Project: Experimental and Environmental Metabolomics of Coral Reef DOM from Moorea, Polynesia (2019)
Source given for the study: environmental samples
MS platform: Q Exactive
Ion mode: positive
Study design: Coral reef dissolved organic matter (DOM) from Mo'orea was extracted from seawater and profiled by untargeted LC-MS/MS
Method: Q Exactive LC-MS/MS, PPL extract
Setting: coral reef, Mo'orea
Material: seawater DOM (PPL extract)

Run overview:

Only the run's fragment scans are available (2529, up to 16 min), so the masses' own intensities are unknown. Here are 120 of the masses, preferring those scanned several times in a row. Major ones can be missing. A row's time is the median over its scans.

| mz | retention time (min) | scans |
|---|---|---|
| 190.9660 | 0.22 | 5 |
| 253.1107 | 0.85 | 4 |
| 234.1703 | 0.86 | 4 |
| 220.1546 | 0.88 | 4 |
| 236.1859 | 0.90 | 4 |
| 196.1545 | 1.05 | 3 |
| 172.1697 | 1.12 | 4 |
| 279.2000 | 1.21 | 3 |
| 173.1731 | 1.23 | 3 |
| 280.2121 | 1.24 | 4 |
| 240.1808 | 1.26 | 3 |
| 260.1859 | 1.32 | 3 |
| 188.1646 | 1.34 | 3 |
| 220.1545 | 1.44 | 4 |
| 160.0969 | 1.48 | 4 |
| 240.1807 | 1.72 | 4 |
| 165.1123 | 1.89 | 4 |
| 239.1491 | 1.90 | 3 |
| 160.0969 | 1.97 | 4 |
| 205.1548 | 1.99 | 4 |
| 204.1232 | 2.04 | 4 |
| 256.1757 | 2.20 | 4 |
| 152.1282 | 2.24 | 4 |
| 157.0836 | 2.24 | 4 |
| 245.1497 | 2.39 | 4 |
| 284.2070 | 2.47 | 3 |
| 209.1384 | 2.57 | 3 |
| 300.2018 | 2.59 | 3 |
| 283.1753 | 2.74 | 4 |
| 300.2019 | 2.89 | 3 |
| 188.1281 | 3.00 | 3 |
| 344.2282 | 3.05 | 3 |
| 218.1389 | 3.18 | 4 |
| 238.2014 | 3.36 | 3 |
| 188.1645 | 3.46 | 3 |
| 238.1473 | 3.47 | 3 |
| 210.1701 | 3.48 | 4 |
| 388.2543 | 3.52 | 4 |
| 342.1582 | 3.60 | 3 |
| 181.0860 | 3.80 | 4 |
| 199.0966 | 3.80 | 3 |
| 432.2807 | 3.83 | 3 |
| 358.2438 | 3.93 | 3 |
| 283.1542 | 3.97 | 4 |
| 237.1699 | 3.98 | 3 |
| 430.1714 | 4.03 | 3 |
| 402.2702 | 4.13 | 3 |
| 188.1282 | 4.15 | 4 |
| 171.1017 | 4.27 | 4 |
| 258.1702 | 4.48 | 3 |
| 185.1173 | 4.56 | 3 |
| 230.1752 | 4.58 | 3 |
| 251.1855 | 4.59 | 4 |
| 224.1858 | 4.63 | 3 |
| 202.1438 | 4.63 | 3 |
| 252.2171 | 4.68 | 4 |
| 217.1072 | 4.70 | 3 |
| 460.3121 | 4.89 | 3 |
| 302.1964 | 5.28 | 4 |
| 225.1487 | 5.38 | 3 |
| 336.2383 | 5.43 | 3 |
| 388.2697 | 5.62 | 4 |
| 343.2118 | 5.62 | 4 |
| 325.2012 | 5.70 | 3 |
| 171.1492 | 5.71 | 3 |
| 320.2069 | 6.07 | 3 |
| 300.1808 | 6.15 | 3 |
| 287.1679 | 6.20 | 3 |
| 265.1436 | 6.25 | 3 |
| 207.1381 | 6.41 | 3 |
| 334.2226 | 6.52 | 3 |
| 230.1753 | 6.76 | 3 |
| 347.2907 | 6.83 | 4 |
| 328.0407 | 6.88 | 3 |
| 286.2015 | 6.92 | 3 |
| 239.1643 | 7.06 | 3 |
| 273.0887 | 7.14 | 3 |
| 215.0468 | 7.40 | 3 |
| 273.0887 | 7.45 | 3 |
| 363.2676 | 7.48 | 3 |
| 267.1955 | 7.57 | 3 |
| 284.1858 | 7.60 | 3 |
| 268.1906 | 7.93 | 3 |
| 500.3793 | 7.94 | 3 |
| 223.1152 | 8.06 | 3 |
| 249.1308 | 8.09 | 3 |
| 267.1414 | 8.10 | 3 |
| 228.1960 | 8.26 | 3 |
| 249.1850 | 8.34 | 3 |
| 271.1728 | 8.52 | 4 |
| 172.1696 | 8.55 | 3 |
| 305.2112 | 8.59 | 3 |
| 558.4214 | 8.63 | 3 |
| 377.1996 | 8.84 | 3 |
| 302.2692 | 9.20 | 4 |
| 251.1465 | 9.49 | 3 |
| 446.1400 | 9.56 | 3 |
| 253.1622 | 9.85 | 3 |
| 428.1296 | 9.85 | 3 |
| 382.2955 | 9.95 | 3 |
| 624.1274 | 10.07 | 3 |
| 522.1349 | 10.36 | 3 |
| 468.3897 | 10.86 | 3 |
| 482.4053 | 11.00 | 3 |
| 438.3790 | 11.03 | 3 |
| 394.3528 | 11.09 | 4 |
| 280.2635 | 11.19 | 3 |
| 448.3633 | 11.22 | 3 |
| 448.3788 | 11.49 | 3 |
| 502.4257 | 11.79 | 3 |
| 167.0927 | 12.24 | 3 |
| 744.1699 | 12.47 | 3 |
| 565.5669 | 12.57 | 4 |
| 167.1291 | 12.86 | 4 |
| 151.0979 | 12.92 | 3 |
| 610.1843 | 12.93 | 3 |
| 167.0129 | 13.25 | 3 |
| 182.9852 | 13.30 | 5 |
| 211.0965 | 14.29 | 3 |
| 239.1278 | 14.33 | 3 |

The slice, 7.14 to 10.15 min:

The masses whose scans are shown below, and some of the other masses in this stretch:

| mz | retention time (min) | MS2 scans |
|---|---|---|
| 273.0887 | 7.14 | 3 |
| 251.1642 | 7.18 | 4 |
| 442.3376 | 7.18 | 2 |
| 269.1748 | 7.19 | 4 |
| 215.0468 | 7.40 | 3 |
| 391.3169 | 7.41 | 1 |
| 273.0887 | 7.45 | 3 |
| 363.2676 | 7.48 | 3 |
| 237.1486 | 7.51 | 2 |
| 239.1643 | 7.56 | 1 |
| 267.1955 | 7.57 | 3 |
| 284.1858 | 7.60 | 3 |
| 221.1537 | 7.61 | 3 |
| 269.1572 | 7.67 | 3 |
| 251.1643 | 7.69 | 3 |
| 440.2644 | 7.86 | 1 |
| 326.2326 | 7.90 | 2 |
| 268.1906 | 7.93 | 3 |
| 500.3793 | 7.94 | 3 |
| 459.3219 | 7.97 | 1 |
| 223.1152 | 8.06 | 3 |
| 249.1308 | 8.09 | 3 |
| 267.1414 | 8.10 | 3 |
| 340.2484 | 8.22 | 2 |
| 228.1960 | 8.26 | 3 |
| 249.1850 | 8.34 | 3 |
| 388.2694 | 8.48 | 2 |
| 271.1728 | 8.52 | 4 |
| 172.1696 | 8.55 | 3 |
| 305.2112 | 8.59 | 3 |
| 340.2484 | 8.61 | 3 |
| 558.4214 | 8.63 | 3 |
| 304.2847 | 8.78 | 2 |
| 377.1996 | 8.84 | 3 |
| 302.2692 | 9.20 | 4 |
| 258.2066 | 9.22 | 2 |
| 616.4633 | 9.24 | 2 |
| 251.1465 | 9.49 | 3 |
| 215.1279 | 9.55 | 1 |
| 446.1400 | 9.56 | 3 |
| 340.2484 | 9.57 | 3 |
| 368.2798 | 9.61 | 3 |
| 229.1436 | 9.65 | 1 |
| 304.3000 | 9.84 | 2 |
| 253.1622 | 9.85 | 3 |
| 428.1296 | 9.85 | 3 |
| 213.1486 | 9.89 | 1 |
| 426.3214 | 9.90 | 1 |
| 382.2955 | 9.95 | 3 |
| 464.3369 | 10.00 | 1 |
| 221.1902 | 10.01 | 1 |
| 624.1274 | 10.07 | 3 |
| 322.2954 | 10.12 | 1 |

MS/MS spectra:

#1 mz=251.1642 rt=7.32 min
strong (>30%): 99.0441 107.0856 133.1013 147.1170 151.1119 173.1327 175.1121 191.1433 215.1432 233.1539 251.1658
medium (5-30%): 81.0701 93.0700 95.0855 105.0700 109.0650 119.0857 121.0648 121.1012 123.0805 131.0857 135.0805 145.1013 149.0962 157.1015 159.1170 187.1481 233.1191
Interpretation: Assigned ions: 233.1539 C15H21O2+, 215.1432 C15H19O+, 191.1433 C13H19O+, 173.1327 C13H17+, 147.1170 C11H15+, 133.1013 C10H13+. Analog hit: Damsin | C=C1C(=O)OC2C1CCC(C)C1CCC(=O)C12C | [M+H]+ | delta +2.0157 | +H2. Ion C15H23O3+, neutral C15H22O3. The link is tentative.

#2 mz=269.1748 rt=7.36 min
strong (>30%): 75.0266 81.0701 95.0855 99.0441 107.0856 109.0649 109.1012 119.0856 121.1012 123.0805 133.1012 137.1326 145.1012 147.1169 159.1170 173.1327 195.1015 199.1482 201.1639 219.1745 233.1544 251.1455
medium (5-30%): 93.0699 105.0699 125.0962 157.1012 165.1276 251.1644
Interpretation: Fragments: 159.1170 C12H15+, 137.1326 C10H17+, 133.1012 C10H13+, 107.0856 C8H11+. The ion is C15H25O4+. Estimated probability 1.00.

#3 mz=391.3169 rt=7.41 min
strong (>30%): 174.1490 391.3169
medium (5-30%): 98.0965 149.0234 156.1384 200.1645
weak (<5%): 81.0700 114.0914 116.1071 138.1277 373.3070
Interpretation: Fragments: 174.1490 C9H20NO2+, 156.1384 C9H18NO+. C20H43N2O5+; most likely C20H42N2O5 as [M+H]+. No structure assigned. Estimated probability 0.73.

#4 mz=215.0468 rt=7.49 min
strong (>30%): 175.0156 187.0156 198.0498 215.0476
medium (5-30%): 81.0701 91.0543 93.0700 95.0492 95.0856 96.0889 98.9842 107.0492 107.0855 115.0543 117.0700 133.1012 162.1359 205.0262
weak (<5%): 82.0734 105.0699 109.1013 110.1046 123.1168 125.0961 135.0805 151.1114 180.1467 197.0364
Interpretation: Assigned product ions: 187.0156 C7H8O4P+, 175.0156 C6H8O4P+, 117.0700 C9H9+, 115.0543 C9H7+. C9H12O4P+; most likely C9H11O4P as [M+H]+. No structure assigned. Estimated probability 0.92.

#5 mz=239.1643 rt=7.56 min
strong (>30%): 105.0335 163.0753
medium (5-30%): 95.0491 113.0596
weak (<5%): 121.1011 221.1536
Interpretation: Fragments: 113.0596 C6H9O2+, 105.0335 C7H5O+, 95.0491 C6H7O+. The ion is C14H23O3+. Estimated probability 0.96.

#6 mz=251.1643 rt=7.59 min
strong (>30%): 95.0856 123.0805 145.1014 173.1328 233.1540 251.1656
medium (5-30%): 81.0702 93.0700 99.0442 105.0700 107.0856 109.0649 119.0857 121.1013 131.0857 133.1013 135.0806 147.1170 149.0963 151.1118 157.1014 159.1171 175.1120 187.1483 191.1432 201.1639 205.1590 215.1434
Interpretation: Peaks explained: 233.1540 C15H21O2+, 173.1328 C13H17+, 145.1014 C11H13+. The ion is C15H23O3+. Estimated probability 1.00.

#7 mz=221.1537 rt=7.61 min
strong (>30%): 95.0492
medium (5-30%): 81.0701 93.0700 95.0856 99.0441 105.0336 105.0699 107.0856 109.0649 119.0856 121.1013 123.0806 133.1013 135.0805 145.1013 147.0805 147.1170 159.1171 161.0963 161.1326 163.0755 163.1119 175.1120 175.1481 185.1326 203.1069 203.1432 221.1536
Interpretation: Fragments: 203.1432 C14H19O+, 161.1326 C12H17+, 119.0856 C9H11+, 95.0492 C6H7O+. The ion is C14H21O2+. Estimated probability 1.00.

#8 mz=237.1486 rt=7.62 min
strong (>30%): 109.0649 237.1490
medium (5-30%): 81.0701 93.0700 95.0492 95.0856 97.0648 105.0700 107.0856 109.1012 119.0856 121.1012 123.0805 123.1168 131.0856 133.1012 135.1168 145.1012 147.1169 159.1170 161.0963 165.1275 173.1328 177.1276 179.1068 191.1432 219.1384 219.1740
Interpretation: Fragments: 219.1384 C14H19O2+, 165.1275 C11H17O+, 133.1012 C10H13+, 109.0649 C7H9O+. The ion is C14H21O3+. Estimated probability 1.00.

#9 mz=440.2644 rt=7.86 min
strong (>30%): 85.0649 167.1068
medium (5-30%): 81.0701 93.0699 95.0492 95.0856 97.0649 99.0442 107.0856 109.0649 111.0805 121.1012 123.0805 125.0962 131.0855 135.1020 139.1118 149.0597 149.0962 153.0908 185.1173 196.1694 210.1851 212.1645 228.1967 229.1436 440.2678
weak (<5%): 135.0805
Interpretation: Fragments: 229.1436 C12H21O4+, 185.1173 C10H17O3+, 167.1068 C10H15O2+, 149.0962 C10H13O+, 149.0597 C9H9O2+, 85.0649 C5H9O+. C23H38NO7+; most likely C23H34O7 as [M+NH4]+. No structure assigned. Estimated probability 0.85.

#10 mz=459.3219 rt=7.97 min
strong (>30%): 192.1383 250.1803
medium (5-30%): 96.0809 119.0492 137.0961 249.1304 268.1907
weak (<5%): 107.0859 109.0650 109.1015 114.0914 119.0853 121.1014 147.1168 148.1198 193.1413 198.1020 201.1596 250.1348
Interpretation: Tentative formulas, best first: C27H43N2O4+ 0.80. If right, neutral C27H42N2O4, [M+H]+. If C27H43N2O4+: assigned product ions: 250.1803 C15H24NO2+, 192.1383 C12H18NO+.

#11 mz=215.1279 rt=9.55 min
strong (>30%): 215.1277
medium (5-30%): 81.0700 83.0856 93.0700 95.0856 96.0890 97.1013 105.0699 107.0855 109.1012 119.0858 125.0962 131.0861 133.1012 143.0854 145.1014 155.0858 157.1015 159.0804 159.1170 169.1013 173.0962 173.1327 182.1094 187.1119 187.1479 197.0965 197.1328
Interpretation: Precursor loses C5H8O4 to 83.0856. Peaks explained: 125.0962 C8H13O+, 97.1013 C7H13+. Best ion formula, uncertain: C11H19O4+. Estimated probability 0.78.

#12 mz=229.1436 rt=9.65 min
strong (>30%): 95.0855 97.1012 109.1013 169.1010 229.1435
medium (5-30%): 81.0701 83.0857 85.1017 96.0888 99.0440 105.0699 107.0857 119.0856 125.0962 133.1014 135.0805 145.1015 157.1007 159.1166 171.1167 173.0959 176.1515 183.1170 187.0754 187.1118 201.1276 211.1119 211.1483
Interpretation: Precursor loses C5H8O4 to 97.1012, C6H10O4 to 83.0857. Peaks explained: 109.1013 C8H13+, 97.1012 C7H13+. Best ion formula, uncertain: C12H21O4+. Estimated probability 0.88.

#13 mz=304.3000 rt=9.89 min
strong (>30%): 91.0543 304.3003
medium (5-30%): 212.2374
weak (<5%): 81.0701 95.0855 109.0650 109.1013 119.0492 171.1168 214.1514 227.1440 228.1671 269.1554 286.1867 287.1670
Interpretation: Assigned ions: 212.2374 C14H30N+, 91.0543 C7H7+. [M]+ of C21H38N: Benzododecinium, CCCCCCCCCCCC[N+](C)(C)Cc1ccccc1, or an isomer much like it. Estimated probability 0.95. Class: Benzene and substituted derivatives.

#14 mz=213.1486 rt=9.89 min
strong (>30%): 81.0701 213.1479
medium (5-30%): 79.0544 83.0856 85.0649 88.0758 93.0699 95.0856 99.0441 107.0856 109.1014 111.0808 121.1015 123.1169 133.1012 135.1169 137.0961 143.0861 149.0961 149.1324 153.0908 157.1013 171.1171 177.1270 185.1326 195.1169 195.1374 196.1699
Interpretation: Peaks explained: 107.0856 C8H11+, 95.0856 C7H11+, 93.0699 C7H9+, 81.0701 C6H9+. The ion is C12H21O3+. Estimated probability 1.00.

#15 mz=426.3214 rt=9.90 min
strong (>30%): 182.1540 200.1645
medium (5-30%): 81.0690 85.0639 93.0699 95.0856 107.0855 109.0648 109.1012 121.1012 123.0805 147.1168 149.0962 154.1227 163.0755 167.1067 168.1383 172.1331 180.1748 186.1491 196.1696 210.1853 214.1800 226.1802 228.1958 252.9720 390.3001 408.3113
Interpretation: Fragments: 210.1853 C13H24NO+, 200.1645 C11H22NO2+, 182.1540 C11H20NO+, 168.1383 C10H18NO+. The ion is C24H44NO5+. Estimated probability 0.99.

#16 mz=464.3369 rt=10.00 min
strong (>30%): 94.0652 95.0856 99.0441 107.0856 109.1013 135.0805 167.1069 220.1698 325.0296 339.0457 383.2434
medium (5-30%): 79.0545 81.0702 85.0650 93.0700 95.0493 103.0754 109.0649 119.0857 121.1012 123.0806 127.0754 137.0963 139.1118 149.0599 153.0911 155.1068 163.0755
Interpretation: Best ion formula, uncertain: C27H46NO5+. This scan alone may not settle the call. Estimated probability 0.86.

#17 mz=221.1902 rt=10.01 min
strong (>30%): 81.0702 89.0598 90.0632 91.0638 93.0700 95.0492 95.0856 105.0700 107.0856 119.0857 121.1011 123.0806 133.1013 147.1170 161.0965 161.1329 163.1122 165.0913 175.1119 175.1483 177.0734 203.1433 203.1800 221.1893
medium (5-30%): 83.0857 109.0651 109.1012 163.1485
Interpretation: Precursor loses H2O to 203.1800, C2H6O to 175.1483. Assigned ions: 175.1483 C13H19+, 161.1329 C12H17+, 133.1013 C10H13+, 119.0857 C9H11+. The ion is C15H25O+. Estimated probability 1.00.

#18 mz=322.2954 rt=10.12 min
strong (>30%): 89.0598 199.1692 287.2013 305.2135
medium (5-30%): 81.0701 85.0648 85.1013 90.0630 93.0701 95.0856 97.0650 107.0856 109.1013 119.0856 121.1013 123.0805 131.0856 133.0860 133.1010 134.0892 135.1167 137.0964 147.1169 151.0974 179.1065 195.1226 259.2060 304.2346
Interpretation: Fragment formulas: 109.1013 C8H13+, 107.0856 C8H11+, 95.0856 C7H11+. Best ion formula, uncertain: C17H40NO4+. Estimated probability 0.53.
Candidates for C17H36O4 [M+NH4]+, with the chance of each:
2-[2-(2-undecoxyethoxy)ethoxy]ethanol, CCCCCCCCCCCOCCOCCOCCO (17%)
none of these (83%)

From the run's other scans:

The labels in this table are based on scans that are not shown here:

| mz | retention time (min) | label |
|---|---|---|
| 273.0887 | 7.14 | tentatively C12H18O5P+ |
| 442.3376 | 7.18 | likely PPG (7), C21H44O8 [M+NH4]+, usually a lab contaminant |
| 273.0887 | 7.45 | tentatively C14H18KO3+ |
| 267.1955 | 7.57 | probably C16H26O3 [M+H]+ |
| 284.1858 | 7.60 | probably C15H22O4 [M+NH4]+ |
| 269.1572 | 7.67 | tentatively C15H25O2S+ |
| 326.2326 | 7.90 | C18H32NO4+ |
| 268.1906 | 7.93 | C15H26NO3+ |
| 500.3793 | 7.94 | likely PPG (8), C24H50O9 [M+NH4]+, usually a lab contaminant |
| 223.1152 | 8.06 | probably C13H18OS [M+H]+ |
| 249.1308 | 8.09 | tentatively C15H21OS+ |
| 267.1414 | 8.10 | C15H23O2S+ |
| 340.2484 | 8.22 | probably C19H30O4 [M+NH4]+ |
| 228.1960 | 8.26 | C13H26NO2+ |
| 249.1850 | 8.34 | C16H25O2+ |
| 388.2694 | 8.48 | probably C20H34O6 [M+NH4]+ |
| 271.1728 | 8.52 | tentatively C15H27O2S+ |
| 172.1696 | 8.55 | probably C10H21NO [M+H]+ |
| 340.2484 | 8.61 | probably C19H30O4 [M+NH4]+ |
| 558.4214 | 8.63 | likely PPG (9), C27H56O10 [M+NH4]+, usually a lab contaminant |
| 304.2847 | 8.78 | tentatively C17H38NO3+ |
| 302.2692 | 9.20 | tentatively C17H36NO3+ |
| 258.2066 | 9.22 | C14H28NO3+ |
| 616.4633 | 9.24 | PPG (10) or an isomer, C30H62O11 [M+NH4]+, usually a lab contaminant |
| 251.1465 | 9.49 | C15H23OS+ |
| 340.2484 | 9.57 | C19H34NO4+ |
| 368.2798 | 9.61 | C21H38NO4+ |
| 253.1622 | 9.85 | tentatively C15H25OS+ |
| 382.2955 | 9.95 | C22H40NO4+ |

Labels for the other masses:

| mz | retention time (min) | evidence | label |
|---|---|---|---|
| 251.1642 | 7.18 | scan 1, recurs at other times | probably C15H22O3 [M+H]+ (perhaps background, or a peak's tail) |
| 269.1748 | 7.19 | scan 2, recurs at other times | C15H25O4+ (perhaps background, or a peak's tail) |
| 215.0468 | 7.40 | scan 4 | probably C9H11O4P [M+H]+ |
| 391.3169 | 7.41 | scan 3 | probably C20H42N2O5 [M+H]+ |
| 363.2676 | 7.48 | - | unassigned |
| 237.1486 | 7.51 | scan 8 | C14H21O3+ |
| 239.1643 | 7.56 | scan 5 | C14H23O3+ |
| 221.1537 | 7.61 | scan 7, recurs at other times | C14H21O2+ (perhaps background, or a peak's tail) |
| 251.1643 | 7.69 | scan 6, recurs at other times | C15H23O3+ (perhaps background, or a peak's tail) |
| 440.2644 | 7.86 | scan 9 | probably C23H34O7 [M+NH4]+ |
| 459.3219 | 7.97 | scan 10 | unassigned |
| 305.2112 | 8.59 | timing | probably [M+H-H2O]+ of the molecule that gives 340.2484 (C19H30O4) |
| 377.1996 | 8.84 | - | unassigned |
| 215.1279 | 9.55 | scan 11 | tentatively C11H19O4+ |
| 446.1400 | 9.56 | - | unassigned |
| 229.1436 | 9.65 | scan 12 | tentatively C12H21O4+ |
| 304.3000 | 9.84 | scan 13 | Benzododecinium or an isomer, C21H38N [M]+, usually a lab contaminant |
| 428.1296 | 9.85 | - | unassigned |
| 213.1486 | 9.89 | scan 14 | C12H21O3+ |
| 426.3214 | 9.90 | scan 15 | C24H44NO5+ |
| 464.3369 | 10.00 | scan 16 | tentatively C27H46NO5+ |
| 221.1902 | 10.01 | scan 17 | C15H25O+ |
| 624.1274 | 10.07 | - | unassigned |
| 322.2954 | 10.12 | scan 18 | tentatively C17H40NO4+ |

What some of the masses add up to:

- At 8.61 min, 2 masses probably come from one molecule, C19H30O4: 340.2484 [M+NH4]+ and 305.2112 [M+H-H2O]+.